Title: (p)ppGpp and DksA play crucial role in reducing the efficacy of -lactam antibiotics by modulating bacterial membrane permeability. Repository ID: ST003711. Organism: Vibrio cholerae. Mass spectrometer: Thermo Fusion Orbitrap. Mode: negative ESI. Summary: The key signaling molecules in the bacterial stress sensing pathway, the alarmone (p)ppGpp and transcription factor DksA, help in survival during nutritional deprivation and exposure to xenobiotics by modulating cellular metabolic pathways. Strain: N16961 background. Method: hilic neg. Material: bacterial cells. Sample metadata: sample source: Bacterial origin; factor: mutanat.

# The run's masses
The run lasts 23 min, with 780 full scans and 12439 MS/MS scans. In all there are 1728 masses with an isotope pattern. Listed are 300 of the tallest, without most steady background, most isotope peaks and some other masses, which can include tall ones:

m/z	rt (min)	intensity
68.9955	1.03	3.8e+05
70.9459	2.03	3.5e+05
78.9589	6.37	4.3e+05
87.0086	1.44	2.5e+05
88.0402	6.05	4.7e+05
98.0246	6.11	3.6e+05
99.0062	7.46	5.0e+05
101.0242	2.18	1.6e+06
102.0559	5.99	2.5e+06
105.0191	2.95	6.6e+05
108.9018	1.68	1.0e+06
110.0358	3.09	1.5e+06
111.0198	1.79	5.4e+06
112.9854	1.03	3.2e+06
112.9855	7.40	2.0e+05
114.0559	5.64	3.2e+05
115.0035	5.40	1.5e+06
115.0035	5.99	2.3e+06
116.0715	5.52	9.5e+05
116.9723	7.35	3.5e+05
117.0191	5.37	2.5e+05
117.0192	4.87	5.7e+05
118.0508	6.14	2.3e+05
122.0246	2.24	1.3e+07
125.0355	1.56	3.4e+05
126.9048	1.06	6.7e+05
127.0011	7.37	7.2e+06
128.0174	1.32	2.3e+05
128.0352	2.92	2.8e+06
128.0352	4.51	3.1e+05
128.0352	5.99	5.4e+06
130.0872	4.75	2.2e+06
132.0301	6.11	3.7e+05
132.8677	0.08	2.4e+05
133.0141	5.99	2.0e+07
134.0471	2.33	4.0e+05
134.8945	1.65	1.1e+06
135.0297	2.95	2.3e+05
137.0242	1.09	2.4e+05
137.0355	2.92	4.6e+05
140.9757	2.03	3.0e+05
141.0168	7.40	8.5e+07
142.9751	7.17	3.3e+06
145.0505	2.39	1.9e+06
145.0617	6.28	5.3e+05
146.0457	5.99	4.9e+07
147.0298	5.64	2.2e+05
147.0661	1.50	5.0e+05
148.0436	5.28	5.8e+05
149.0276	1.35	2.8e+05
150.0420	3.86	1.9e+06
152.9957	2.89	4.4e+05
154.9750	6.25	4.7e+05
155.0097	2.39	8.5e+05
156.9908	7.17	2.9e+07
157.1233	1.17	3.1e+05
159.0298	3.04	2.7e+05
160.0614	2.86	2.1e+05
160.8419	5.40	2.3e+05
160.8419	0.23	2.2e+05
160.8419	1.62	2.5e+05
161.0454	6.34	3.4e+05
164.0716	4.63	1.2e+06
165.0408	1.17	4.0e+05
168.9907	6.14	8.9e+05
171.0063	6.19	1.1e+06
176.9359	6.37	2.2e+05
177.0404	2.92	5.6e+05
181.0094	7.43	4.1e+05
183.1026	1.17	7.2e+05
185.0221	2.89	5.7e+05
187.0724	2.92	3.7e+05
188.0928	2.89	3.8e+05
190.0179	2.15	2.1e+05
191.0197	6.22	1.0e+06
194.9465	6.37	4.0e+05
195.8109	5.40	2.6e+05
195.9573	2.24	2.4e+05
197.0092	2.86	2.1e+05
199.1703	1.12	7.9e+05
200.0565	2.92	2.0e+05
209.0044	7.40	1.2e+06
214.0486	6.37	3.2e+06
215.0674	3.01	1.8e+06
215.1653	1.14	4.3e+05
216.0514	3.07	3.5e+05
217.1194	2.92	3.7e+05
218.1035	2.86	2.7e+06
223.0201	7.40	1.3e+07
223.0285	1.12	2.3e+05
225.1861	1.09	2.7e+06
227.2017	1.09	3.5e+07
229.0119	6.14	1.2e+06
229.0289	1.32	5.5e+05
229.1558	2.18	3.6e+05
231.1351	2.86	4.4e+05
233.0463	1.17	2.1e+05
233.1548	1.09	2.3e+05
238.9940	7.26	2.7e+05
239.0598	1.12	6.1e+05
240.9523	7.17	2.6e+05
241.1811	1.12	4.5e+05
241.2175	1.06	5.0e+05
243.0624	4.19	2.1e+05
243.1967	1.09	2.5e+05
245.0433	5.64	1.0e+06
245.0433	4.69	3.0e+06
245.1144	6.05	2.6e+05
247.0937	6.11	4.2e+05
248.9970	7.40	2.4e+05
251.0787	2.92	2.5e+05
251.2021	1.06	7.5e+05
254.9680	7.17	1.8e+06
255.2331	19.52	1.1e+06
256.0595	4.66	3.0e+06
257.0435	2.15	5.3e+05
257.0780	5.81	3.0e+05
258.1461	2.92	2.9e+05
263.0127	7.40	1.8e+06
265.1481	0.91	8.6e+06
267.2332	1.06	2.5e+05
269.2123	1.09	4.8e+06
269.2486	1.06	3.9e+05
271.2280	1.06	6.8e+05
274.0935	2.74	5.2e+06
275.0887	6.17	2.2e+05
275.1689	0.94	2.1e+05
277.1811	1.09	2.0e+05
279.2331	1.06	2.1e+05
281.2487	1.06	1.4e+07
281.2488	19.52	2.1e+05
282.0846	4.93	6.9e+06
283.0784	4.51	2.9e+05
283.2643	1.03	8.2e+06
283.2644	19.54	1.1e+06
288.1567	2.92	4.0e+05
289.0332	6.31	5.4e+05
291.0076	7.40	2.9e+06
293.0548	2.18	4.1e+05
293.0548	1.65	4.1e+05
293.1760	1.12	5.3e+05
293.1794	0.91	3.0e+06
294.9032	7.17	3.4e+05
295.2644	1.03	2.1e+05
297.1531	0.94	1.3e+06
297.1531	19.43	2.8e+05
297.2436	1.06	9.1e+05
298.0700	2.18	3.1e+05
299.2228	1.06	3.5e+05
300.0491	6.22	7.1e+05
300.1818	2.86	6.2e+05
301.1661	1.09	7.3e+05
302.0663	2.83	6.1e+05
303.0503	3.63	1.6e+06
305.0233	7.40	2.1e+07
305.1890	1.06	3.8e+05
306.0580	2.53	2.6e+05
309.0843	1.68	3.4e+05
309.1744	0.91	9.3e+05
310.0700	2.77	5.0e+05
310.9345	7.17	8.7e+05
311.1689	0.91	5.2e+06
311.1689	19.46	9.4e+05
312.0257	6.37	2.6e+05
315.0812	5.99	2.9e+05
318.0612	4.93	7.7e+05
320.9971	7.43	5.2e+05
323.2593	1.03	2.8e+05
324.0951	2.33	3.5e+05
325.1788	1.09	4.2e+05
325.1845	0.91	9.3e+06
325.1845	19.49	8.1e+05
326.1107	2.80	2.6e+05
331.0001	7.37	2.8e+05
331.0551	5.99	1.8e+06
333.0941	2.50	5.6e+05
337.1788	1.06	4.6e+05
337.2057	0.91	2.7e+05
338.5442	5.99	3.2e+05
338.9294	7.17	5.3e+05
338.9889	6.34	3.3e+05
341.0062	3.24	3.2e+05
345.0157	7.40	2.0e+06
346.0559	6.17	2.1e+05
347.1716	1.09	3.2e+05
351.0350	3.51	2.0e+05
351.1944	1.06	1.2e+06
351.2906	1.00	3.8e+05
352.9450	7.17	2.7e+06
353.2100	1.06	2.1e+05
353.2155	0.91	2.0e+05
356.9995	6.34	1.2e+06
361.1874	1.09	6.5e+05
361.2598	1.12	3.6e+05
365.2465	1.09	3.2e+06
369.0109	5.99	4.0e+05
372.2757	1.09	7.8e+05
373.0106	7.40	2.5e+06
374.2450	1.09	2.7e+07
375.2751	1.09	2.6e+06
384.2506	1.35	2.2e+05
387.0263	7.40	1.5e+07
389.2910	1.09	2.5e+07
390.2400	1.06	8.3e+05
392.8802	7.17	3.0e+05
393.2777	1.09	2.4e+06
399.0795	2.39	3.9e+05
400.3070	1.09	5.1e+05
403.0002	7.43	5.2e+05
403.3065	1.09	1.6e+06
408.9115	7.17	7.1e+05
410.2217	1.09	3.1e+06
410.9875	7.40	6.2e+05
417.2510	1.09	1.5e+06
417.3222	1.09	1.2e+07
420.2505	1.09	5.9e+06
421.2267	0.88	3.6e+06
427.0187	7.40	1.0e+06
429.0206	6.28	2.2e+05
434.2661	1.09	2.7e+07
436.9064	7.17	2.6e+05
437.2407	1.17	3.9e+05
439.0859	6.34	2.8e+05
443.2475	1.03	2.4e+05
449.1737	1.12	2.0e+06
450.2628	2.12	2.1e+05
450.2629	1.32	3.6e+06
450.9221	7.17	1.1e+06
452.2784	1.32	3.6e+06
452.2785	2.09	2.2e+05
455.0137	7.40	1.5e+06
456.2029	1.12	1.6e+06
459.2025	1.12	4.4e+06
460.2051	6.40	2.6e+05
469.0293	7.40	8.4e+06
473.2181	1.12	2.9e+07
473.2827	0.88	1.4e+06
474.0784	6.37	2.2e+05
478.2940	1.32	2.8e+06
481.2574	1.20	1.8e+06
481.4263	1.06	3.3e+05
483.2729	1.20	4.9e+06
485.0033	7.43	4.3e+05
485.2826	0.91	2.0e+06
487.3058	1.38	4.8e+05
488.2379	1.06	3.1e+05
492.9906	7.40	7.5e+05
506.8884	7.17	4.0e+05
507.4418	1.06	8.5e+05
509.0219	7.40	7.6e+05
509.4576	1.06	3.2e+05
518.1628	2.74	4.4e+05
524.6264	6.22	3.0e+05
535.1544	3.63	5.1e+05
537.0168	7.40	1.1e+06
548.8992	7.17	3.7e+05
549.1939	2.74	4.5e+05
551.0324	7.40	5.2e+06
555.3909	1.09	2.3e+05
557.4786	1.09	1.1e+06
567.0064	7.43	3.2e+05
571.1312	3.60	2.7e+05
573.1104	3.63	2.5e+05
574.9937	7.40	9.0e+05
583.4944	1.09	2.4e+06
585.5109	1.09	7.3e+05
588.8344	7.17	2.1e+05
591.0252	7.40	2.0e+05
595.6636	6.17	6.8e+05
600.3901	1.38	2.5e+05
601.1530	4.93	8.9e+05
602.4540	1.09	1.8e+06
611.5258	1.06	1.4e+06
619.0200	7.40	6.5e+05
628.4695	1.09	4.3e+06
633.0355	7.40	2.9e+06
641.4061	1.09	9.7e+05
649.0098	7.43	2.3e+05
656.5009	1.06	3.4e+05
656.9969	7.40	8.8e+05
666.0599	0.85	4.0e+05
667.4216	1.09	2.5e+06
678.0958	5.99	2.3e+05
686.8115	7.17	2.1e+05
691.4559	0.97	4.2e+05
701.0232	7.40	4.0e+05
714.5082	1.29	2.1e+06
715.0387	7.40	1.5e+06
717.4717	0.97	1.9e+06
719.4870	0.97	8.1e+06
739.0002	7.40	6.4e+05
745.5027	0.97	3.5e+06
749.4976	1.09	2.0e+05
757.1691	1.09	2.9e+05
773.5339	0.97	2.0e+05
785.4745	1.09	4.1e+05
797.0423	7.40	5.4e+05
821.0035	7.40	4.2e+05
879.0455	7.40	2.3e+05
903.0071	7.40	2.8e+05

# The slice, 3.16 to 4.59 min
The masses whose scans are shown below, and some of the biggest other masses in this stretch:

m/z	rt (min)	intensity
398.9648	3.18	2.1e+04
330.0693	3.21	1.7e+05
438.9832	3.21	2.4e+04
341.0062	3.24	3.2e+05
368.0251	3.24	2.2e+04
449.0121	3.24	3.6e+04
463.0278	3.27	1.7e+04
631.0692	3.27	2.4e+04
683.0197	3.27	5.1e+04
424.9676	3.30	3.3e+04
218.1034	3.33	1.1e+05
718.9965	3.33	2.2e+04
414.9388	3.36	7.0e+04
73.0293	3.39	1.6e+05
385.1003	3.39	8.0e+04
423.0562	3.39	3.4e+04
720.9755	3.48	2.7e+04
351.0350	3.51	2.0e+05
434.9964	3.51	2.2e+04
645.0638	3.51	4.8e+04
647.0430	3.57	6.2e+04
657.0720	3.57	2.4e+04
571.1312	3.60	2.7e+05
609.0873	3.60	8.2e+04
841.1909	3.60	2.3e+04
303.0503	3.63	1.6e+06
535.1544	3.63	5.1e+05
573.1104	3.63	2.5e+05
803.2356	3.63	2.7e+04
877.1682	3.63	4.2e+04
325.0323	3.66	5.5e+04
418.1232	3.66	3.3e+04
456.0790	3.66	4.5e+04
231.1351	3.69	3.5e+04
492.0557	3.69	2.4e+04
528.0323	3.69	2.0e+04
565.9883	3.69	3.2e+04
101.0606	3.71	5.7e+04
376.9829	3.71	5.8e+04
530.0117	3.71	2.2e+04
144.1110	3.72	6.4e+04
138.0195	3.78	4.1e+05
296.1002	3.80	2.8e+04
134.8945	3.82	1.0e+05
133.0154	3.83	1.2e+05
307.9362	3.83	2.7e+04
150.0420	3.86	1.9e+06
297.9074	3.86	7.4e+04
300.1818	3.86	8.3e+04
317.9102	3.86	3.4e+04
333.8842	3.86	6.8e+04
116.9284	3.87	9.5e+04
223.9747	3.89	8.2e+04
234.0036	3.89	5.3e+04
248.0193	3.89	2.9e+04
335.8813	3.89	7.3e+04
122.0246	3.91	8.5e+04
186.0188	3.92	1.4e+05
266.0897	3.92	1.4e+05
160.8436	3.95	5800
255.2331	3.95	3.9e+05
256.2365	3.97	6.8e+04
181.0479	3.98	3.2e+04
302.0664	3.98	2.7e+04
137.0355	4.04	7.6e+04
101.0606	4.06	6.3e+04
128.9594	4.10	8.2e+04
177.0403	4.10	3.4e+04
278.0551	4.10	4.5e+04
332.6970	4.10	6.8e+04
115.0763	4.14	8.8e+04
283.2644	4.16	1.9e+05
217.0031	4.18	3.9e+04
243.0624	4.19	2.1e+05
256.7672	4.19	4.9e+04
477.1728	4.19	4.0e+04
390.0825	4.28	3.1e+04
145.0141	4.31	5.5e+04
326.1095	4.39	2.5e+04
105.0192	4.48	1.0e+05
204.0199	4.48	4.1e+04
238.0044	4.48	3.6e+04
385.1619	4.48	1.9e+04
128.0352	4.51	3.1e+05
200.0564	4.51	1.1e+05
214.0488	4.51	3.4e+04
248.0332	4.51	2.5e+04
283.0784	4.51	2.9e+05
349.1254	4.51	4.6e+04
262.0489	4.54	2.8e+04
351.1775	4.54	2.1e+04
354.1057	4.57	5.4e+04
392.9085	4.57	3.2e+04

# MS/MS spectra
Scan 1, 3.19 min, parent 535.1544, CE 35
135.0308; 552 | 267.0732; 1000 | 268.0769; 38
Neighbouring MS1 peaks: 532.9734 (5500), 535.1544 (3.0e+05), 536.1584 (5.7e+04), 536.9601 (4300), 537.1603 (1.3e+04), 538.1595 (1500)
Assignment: Ion formula C20H23N8O10-; adduct and structure open. Likely class: Purine nucleosides.
Assigned peaks:
  135.0308 C5H3N4O-

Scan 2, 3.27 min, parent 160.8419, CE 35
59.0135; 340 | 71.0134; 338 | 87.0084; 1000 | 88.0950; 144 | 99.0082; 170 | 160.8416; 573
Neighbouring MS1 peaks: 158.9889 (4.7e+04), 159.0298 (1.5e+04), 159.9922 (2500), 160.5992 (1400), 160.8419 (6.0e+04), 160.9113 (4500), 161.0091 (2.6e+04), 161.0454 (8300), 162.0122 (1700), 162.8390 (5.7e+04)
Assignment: No annotation.

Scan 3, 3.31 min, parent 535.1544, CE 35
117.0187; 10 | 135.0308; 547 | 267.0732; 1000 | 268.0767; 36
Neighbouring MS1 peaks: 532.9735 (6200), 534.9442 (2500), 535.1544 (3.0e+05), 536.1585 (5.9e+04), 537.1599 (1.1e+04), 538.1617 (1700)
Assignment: Ion formula C20H23N8O10-; adduct and structure open. Likely class: Purine nucleosides.
Assigned peaks:
  135.0308 C5H3N4O-

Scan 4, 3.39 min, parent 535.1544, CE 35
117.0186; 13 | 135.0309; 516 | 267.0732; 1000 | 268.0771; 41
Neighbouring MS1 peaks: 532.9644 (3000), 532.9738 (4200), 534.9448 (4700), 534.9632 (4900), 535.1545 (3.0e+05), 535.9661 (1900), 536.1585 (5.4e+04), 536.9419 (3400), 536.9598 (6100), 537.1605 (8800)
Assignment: Ion formula C20H23N8O10-; adduct and structure open. Likely class: Purine nucleosides.
Assigned peaks:
  135.0309 C5H3N4O-

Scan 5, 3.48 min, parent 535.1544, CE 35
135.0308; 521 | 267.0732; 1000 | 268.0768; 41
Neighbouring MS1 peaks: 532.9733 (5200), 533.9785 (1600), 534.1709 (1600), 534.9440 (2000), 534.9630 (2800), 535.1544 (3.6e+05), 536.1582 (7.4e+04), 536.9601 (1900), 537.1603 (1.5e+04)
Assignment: Ion formula C20H23N8O10-; adduct and structure open.
Assigned peaks:
  135.0308 C5H3N4O-

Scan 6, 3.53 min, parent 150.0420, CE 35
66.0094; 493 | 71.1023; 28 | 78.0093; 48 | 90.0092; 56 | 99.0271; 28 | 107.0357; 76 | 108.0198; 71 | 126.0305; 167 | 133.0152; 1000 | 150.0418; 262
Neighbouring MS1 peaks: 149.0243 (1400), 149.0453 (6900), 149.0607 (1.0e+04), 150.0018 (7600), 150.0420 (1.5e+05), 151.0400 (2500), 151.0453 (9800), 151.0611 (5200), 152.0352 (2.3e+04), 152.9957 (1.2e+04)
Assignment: [M-H]-, C5H5N5O, Nc1nc2nc[nH]c2c(=O)[nH]1, guanine [level 2]. Compound class: Organoheterocyclic compounds / Imidazopyrimidines.
Assigned peaks:
  78.0093 C3N3- (loss of C2H4N2O)
  90.0092 C4N3- (loss of CH4N2O)
  107.0357 C4H3N4- (loss of HNCO)
  108.0198 C4H2N3O- (loss of CH2N2)
  150.0418 precursor

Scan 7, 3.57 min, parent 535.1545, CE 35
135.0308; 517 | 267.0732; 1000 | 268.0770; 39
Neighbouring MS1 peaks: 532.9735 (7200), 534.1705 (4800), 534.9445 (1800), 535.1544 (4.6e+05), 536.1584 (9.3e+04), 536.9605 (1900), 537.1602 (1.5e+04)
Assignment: Ion formula C20H23N8O10-; adduct and structure open. Likely class: Purine nucleosides.
Assigned peaks:
  135.0308 C5H3N4O-

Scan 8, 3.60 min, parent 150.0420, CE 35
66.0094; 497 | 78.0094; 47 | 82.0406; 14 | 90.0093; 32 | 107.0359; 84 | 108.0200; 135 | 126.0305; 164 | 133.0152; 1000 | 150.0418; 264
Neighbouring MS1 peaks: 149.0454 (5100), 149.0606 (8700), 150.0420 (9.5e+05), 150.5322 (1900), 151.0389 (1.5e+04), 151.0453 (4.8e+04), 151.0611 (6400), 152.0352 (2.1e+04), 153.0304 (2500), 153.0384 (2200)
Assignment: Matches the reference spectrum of guanine. Formula C5H5N5O, ion [M-H]-, structure Nc1nc2nc[nH]c2c(=O)[nH]1. (Imidazopyrimidines).
Assigned peaks:
  78.0094 C3N3- (loss of C2H4N2O)
  82.0406 C3H4N3- (loss of C2N2O)
  90.0093 C4N3- (loss of CH4N2O)
  107.0359 C4H3N4- (loss of HNCO)
  108.0200 C4H2N3O- (loss of CH2N2)
  150.0418 precursor

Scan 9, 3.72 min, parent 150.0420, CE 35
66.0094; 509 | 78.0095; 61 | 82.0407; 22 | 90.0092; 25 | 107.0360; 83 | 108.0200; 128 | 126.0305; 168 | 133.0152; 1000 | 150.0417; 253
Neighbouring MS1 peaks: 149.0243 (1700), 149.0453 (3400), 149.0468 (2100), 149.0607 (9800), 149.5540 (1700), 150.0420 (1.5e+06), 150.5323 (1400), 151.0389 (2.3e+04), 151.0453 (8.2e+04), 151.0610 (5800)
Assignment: guanine, C5H5N5O, [M-H]-, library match (level 2). SMILES Nc1nc2nc[nH]c2c(=O)[nH]1.
Assigned peaks:
  78.0095 C3N3- (loss of C2H4N2O)
  82.0407 C3H4N3- (loss of C2N2O)
  90.0092 C4N3- (loss of CH4N2O)
  107.0360 C4H3N4- (loss of HNCO)
  108.0200 C4H2N3O- (loss of CH2N2)
  150.0417 precursor

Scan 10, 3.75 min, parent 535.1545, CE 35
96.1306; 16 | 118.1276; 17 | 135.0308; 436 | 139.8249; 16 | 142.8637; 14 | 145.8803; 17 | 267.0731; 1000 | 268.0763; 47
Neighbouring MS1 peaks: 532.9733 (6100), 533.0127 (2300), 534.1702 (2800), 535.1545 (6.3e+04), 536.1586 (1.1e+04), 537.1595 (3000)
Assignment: Ion formula C20H23N8O10-; adduct and structure open. Likely class: Purine nucleosides.
Assigned peaks:
  135.0308 C5H3N4O-

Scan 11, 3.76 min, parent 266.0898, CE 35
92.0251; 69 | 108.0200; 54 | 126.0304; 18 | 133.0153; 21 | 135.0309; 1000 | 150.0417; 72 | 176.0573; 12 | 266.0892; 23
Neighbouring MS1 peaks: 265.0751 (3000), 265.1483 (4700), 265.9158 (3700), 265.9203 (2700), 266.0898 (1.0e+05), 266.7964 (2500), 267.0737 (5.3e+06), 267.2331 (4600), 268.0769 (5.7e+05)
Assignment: Ion C10H12N5O4-, likely [M-H]- of C10H13N5O4; structure open. Likely class: Purine nucleosides.
Assigned peaks:
  92.0251 C4H2N3-
  108.0200 C4H2N3O-
  135.0309 C5H3N4O-
  150.0417 C5H4N5O-
  266.0892 precursor
Candidates for C10H13N5O4 [M-H]-, with the chance of each:
  8% 2'-Deoxyguanosine, N=c1nc(O)c2ncn(C3CC(O)C(CO)O3)c2[nH]1
  5% NC1C(O)C(CO)OC1n1cnc2c(=O)[nH]cnc21
  4% Nc1nc2c(ncn2CC2(CO)OC2CO)c(=O)[nH]1
  83% none of these

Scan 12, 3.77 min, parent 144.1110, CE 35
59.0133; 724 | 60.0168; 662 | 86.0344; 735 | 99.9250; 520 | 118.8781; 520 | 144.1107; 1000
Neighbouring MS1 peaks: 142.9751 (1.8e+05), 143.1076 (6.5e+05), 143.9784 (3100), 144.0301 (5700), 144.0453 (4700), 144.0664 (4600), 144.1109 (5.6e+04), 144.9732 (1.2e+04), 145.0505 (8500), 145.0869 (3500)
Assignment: Best ion formula, uncertain: C8H15O2-. The selected precursor is its M+1 isotope peak.

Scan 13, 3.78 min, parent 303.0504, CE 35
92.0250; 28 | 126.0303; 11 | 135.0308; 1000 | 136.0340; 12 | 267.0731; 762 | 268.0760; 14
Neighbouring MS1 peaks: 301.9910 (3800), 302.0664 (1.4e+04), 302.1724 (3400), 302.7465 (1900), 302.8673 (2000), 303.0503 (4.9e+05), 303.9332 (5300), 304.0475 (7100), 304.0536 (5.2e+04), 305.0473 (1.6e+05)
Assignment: Likely Inosine, O=c1nc[nH]c2c1ncn2C1OC(CO)C(O)C1O (C10H12N4O5, [M+Cl]-).
Assigned peaks:
  135.0308 C5H3N4O- (*n1cnc2c(=O)nc[nH]c21)
  267.0731 C10H11N4O5- (loss of HCl)
Candidates for C10H12N4O5 [M+Cl]-, with the chance of each:
  78% Inosine, O=c1nc[nH]c2c1ncn2C1OC(CO)C(O)C1O
  22% none of these

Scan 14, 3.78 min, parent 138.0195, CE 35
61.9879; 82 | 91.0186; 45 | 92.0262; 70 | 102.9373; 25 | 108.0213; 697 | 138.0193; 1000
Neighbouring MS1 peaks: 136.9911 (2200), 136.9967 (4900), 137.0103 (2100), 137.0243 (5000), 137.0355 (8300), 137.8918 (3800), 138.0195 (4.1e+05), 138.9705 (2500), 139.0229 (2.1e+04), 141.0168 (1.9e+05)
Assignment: Ion formula C6H4NO3-; adduct and structure open.

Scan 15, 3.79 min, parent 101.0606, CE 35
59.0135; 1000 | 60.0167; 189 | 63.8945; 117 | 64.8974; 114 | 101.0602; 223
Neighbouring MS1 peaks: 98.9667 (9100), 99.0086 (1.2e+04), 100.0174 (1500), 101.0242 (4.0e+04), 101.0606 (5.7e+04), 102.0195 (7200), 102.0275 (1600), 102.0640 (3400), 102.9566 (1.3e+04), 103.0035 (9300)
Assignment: Ion C5H9O2-, likely [M-H]- of C5H10O2; structure open.
Assigned peaks:
  59.0135 C2H3O2- (loss of C3H6)
  101.0602 precursor
Candidates for C5H10O2 [M-H]-, with the chance of each:
  9% Propyl acetate, CCCOC(C)=O
  8% Isopropyl acetate, CC(=O)OC(C)C
  5% Methyl butyrate, CCCC(=O)OC
  4% Tetrahydrofurfuryl alcohol, OCC1CCCO1
  74% none of these

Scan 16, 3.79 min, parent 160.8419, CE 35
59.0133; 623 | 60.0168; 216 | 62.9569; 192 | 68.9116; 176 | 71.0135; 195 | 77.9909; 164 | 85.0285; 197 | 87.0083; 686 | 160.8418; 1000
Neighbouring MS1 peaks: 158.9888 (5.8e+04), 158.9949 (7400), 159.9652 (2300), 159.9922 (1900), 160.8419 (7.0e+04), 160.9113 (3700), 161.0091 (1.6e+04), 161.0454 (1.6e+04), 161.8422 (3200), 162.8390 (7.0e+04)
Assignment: Unassigned.

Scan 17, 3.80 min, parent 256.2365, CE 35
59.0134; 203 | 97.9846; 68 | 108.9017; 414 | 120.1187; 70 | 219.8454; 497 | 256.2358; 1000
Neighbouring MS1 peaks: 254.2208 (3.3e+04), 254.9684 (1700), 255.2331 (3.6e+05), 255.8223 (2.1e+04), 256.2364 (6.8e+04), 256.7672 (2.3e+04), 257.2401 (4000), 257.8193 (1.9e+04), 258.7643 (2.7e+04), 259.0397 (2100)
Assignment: Ion formula C16H31O2-; adduct and structure open. The selected precursor is its M+1 isotope peak.

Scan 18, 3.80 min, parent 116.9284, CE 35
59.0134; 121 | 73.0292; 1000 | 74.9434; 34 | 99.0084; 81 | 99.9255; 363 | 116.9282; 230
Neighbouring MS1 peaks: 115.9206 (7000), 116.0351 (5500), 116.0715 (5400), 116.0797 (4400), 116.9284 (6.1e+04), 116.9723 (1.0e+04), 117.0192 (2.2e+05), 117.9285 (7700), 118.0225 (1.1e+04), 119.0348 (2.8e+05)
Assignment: No confident match or formula. The spectrum may be mixed.

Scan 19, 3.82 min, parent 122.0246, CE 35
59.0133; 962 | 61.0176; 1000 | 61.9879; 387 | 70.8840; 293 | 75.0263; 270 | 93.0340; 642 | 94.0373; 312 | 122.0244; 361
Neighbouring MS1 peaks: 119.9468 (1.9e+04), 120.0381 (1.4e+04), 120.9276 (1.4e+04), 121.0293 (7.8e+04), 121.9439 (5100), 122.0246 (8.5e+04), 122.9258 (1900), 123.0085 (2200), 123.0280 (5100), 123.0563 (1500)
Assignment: Best ion formula, uncertain: C6H4NO2-. This scan alone may not settle the call.

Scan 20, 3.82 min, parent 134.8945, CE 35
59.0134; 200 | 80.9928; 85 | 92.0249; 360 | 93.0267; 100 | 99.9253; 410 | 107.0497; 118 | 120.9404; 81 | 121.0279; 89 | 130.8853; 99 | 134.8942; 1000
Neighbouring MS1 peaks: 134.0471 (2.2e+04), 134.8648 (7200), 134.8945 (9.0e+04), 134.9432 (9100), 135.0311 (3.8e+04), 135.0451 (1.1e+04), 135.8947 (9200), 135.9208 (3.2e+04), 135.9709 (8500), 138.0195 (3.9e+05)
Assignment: Unassigned.

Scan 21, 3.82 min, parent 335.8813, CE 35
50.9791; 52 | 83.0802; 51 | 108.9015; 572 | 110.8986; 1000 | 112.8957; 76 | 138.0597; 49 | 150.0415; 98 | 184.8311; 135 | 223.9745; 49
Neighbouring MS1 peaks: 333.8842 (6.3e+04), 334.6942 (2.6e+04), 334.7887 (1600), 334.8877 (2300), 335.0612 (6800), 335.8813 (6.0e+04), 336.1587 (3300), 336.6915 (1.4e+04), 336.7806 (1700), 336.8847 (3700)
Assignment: Likely inorganic or metal-containing ion.

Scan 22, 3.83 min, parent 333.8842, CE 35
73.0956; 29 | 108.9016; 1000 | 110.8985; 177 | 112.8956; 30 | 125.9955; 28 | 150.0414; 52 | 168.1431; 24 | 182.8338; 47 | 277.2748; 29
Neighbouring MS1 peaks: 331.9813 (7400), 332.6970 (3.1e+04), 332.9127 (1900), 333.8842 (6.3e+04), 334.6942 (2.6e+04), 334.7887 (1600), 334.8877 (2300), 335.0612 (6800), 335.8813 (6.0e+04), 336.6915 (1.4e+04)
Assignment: Likely inorganic or metal-containing ion.

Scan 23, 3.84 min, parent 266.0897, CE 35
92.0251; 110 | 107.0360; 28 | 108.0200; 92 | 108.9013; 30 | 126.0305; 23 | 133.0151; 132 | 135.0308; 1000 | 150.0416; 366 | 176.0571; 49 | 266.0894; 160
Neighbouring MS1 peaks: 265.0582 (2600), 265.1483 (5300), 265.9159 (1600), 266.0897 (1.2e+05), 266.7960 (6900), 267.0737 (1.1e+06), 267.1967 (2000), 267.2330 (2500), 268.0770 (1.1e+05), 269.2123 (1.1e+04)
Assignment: Ion C10H12N5O4-, likely [M-H]- of C10H13N5O4; structure open. Likely class: Purine nucleosides.
Assigned peaks:
  92.0251 C4H2N3-
  108.0200 C4H2N3O-
  135.0308 C5H3N4O-
  150.0416 C5H4N5O-
  176.0571 C7H6N5O- (loss of C3H6O3)
  266.0894 precursor
Candidates for C10H13N5O4 [M-H]-, with the chance of each:
  8% 2'-Deoxyguanosine, N=c1nc(O)c2ncn(C3CC(O)C(CO)O3)c2[nH]1
  5% NC1C(O)C(CO)OC1n1cnc2c(=O)[nH]cnc21
  4% Nc1nc2c(ncn2CC2(CO)OC2CO)c(=O)[nH]1
  83% none of these

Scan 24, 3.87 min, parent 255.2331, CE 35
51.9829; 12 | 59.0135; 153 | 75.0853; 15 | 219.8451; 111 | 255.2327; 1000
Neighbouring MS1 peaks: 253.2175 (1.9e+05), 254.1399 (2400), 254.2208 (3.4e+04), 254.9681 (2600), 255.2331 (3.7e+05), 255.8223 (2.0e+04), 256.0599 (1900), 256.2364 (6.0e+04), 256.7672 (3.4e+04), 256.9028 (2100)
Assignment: Ion formula C16H31O2-; adduct and structure open.
Assigned peaks:
  59.0135 C2H3O2-
  255.2327 precursor
Candidates for C16H32O2 [M-H]-, with the chance of each:
  9% Tetradecyl acetate, CCCCCCCCCCCCCCOC(C)=O
  4% tetradecan-2-yl acetate, CCCCCCCCCCCCC(C)OC(C)=O
  3% tetradecan-6-yl acetate, CCCCCCCCC(CCCCC)OC(C)=O
  84% none of these

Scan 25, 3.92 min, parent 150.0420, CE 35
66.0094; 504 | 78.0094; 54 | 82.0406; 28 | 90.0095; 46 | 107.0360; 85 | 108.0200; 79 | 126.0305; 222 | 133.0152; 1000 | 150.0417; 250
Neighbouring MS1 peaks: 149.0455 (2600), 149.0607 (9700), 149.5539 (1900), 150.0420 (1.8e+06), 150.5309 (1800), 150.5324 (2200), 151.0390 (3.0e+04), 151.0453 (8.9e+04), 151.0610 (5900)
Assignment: [M-H]-, C5H5N5O, O=c1[nH]c(N)nc2nc[nH]c12, guanine [level 2].
Assigned peaks:
  78.0094 C3N3- (loss of C2H4N2O)
  82.0406 C3H4N3- (loss of C2N2O)
  90.0095 C4N3- (loss of CH4N2O)
  107.0360 C4H3N4- (loss of HNCO)
  108.0200 C4H2N3O- (loss of CH2N2)
  150.0417 precursor

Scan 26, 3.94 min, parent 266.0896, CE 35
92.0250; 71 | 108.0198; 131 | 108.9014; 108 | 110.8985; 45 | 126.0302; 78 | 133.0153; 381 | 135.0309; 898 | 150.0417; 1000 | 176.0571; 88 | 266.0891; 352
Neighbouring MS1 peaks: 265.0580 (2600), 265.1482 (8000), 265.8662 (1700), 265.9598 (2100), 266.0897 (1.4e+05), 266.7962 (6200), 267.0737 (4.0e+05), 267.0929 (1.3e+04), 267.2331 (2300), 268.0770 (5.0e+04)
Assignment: Ion C10H12N5O4-, likely [M-H]- of C10H13N5O4; structure open. Likely class: Purine nucleosides.
Assigned peaks:
  92.0250 C4H2N3-
  108.0198 C4H2N3O-
  126.0302 C4H4N3O2-
  135.0309 C5H3N4O-
  150.0417 C5H4N5O-
  176.0571 C7H6N5O- (loss of C3H6O3)
  266.0891 precursor
Candidates for C10H13N5O4 [M-H]-, with the chance of each:
  8% 2'-Deoxyguanosine, N=c1nc(O)c2ncn(C3CC(O)C(CO)O3)c2[nH]1
  5% NC1C(O)C(CO)OC1n1cnc2c(=O)[nH]cnc21
  4% Nc1nc2c(ncn2CC2(CO)OC2CO)c(=O)[nH]1
  83% none of these

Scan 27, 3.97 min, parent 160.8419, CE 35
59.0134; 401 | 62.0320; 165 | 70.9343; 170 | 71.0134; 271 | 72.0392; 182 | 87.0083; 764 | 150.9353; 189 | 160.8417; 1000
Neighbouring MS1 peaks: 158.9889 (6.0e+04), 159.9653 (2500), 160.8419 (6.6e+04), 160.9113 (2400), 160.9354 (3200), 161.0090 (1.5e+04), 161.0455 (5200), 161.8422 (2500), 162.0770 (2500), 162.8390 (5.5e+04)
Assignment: Not annotated.

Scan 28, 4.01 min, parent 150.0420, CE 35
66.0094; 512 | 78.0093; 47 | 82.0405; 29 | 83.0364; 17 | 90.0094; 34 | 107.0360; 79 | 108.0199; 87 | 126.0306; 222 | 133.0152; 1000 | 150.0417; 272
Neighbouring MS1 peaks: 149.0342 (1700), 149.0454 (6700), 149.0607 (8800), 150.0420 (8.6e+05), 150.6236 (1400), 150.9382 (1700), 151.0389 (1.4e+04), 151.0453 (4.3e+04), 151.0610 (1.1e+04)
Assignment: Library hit: guanine; C5H5N5O; [M-H]-; [nH]1cnc2nc(N)[nH]c(=O)c12.
Assigned peaks:
  78.0093 C3N3- (loss of C2H4N2O)
  82.0405 C3H4N3- (loss of C2N2O)
  90.0094 C4N3- (loss of CH4N2O)
  107.0360 C4H3N4- (loss of HNCO)
  108.0199 C4H2N3O- (loss of CH2N2)
  150.0417 precursor

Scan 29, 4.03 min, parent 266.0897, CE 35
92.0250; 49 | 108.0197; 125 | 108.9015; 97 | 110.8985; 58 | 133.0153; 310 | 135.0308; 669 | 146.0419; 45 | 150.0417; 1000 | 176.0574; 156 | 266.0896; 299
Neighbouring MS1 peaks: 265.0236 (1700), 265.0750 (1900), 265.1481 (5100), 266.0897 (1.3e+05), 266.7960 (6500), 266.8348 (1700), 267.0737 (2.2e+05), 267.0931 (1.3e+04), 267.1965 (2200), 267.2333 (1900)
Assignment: Ion C10H12N5O4-, likely [M-H]- of C10H13N5O4; structure open. Likely class: Purine nucleosides.
Assigned peaks:
  92.0250 C4H2N3-
  108.0197 C4H2N3O-
  135.0308 C5H3N4O-
  150.0417 C5H4N5O-
  176.0574 C7H6N5O- (loss of C3H6O3)
  266.0896 precursor
Candidates for C10H13N5O4 [M-H]-, with the chance of each:
  8% 2'-Deoxyguanosine, N=c1nc(O)c2ncn(C3CC(O)C(CO)O3)c2[nH]1
  5% NC1C(O)C(CO)OC1n1cnc2c(=O)[nH]cnc21
  4% Nc1nc2c(ncn2CC2(CO)OC2CO)c(=O)[nH]1
  83% none of these

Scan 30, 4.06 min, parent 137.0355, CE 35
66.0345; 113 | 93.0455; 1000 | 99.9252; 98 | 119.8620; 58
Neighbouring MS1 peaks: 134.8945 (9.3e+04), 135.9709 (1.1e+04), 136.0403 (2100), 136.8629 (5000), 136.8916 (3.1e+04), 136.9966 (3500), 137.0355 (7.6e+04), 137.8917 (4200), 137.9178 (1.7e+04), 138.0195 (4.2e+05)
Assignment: Ion formula C6H5N2O2-; adduct and structure open.
Assigned peaks:
  66.0345 C4H4N- (loss of C2HNO2)
  93.0455 C5H5N2- (loss of CO2)

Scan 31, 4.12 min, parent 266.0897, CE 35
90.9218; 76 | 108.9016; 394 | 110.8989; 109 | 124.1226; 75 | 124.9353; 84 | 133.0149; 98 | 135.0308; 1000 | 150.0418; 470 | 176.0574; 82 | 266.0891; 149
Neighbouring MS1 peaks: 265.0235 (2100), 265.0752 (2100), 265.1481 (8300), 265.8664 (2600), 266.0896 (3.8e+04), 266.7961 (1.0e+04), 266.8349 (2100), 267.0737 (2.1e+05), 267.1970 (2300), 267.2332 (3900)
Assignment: Ion C10H12N5O4-, likely [M-H]- of C10H13N5O4; structure open.
Assigned peaks:
  135.0308 C5H3N4O-
  150.0418 C5H4N5O-
  176.0574 C7H6N5O- (loss of C3H6O3)
  266.0891 precursor
Candidates for C10H13N5O4 [M-H]-, with the chance of each:
  21% Nc1nc(=O)c2ncn(C3OC(CO)CC3O)c2[nH]1
  14% 2'-Deoxyguanosine, N=c1nc(O)c2ncn(C3CC(O)C(CO)O3)c2[nH]1
  65% none of these

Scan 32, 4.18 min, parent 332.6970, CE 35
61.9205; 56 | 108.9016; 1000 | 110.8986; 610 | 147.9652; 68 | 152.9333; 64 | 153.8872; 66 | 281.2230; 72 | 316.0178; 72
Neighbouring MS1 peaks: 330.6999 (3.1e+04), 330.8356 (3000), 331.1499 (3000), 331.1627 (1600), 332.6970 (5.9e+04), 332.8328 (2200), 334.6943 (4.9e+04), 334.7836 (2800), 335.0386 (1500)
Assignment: Likely inorganic or metal-containing ion.

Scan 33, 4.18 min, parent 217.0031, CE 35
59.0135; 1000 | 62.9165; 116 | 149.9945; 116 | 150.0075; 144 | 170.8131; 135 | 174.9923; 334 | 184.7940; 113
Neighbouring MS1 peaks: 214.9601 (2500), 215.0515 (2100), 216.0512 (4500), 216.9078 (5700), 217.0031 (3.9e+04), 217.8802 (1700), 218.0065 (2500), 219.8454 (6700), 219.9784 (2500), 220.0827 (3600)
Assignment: Neutral losses: C2H2O to 174.9923.

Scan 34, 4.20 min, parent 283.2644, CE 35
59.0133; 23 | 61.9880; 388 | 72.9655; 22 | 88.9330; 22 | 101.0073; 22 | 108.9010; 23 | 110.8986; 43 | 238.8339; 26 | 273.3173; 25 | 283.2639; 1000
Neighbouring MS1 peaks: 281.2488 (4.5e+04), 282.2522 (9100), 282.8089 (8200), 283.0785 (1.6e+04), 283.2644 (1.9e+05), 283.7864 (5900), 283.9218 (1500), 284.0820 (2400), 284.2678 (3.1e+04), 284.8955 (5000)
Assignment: Best ion formula, uncertain: C18H35O2-.

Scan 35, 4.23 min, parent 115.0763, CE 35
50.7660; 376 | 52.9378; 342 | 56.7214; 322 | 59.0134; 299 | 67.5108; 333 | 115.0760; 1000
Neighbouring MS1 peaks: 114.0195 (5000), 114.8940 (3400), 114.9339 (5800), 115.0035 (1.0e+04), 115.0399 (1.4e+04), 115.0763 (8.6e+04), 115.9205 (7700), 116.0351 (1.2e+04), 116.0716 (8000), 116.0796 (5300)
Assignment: Ion formula C6H11O2-; adduct and structure open. This scan alone may not settle the call. Much of the strong signal is not assigned to this ion.

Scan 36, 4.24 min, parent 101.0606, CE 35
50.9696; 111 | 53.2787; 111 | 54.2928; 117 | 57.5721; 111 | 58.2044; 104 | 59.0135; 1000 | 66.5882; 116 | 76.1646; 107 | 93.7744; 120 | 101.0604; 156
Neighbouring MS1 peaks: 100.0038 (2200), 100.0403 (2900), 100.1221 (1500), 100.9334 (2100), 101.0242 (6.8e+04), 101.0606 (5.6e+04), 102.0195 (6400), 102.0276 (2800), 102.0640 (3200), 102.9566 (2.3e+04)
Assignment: Ion formula C5H9O2-; adduct and structure open. This scan alone may not settle the call. The spectrum may be mixed.

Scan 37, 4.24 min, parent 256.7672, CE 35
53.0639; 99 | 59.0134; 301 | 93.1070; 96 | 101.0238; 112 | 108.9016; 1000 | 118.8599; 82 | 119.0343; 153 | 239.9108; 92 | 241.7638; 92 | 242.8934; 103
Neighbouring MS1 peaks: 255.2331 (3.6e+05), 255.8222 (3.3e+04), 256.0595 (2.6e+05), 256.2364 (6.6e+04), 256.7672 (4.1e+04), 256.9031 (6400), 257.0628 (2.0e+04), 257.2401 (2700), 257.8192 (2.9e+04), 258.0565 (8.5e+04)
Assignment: Likely inorganic or metal-containing ion. This scan alone may not settle the call. The spectrum may be mixed.

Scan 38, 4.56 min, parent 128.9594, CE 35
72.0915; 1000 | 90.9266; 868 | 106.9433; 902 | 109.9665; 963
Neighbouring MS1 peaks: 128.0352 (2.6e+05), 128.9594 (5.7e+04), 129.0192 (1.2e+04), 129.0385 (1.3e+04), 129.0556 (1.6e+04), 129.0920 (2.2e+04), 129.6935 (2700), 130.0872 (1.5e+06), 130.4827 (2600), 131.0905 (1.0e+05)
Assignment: Likely inorganic or metal-containing ion. The spectrum may be mixed.

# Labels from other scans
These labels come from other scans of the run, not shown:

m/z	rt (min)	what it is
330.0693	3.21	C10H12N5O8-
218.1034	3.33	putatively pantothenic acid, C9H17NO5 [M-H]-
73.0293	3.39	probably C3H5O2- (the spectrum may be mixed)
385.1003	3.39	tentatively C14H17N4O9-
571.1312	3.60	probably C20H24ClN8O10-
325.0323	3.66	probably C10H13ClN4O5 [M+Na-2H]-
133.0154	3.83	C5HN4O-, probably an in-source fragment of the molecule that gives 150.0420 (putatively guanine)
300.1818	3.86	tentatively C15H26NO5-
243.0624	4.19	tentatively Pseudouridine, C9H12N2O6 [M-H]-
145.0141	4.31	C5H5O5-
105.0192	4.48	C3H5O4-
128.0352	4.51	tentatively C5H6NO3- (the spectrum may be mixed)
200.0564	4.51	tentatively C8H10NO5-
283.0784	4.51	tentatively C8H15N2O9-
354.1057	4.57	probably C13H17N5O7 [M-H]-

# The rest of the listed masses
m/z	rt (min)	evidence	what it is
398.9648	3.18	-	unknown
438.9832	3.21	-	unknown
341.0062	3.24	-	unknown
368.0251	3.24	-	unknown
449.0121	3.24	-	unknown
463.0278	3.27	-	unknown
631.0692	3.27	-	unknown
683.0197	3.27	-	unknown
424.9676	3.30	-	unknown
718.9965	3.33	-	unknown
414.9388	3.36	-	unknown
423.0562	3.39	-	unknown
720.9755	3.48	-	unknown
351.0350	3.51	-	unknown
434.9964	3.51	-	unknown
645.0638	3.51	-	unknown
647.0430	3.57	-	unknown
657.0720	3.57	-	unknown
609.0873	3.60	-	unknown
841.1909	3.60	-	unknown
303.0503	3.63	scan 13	likely Inosine, C10H12N4O5 [M+Cl]-
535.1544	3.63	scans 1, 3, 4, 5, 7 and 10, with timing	probably [2M-H]- of the molecule that gives 303.0503 (likely Inosine)
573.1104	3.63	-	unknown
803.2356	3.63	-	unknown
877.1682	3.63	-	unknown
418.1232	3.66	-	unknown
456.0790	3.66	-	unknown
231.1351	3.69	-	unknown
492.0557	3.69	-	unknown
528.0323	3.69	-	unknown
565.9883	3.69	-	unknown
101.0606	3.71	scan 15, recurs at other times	probably C5H10O2 [M-H]- (perhaps background, or a peak's tail)
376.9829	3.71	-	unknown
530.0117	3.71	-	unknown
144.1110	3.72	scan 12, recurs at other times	perhaps an isotope peak of C8H15O2- (perhaps background, or a peak's tail)
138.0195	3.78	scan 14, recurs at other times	probably C6H4NO3- (perhaps background, or a peak's tail)
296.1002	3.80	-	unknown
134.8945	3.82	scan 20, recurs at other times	unknown (perhaps background, or a peak's tail)
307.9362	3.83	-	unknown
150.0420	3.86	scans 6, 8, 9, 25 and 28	putatively guanine, C5H5N5O [M-H]-
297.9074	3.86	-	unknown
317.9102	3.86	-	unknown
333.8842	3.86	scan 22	probably an inorganic or metal-containing ion
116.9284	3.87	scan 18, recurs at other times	unknown (perhaps background, or a peak's tail)
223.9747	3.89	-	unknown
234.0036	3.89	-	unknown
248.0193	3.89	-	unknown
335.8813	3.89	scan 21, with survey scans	probably an isotope peak of 333.8842
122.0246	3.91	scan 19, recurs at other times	tentatively C6H4NO2- (perhaps background, or a peak's tail)
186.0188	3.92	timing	probably [M+Cl]- of the molecule that gives 150.0420 (putatively guanine)
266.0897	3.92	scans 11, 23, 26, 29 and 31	probably C10H13N5O4 [M-H]-
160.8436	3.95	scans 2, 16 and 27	unknown
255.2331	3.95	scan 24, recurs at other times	C16H31O2- (perhaps background, or a peak's tail)
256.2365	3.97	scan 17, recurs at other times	perhaps an isotope peak of C16H31O2- (perhaps background, or a peak's tail)
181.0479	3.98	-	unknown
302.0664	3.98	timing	probably [M+Cl]- of the molecule that gives 266.0897 (C10H13N5O4)
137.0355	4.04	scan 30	C6H5N2O2-
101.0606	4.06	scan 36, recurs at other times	probably C5H9O2- (the spectrum may be mixed) (perhaps background, or a peak's tail)
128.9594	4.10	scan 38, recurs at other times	probably an inorganic or metal-containing ion (perhaps background, or a peak's tail)
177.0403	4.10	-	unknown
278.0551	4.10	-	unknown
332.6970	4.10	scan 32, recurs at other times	probably an inorganic or metal-containing ion (perhaps background, or a peak's tail)
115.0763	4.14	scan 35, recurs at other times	probably C6H11O2- (the spectrum may be mixed) (perhaps background, or a peak's tail)
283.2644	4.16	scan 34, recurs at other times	tentatively C18H35O2- (perhaps background, or a peak's tail)
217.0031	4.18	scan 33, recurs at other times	unknown (perhaps background, or a peak's tail)
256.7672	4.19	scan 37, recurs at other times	probably an inorganic or metal-containing ion (perhaps background, or a peak's tail)
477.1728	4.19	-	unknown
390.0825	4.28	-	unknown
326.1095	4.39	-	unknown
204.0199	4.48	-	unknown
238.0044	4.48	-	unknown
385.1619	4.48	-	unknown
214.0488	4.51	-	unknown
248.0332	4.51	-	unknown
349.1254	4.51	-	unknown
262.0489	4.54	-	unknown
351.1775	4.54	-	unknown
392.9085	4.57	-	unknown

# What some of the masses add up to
- At 3.63 min, 2 masses probably come from one molecule, likely Inosine (C10H12N4O5): 303.0503 [M+Cl]- and 535.1544 [2M-H]-.
- At 3.86 min, 3 masses probably come from one molecule, putatively guanine (C5H5N5O): 150.0420 [M-H]-, 186.0188 [M+Cl]- and 133.0154 fragment.
- At 3.92 min, 2 masses probably come from one molecule, C10H13N5O4: 266.0897 [M-H]- and 302.0664 [M+Cl]-.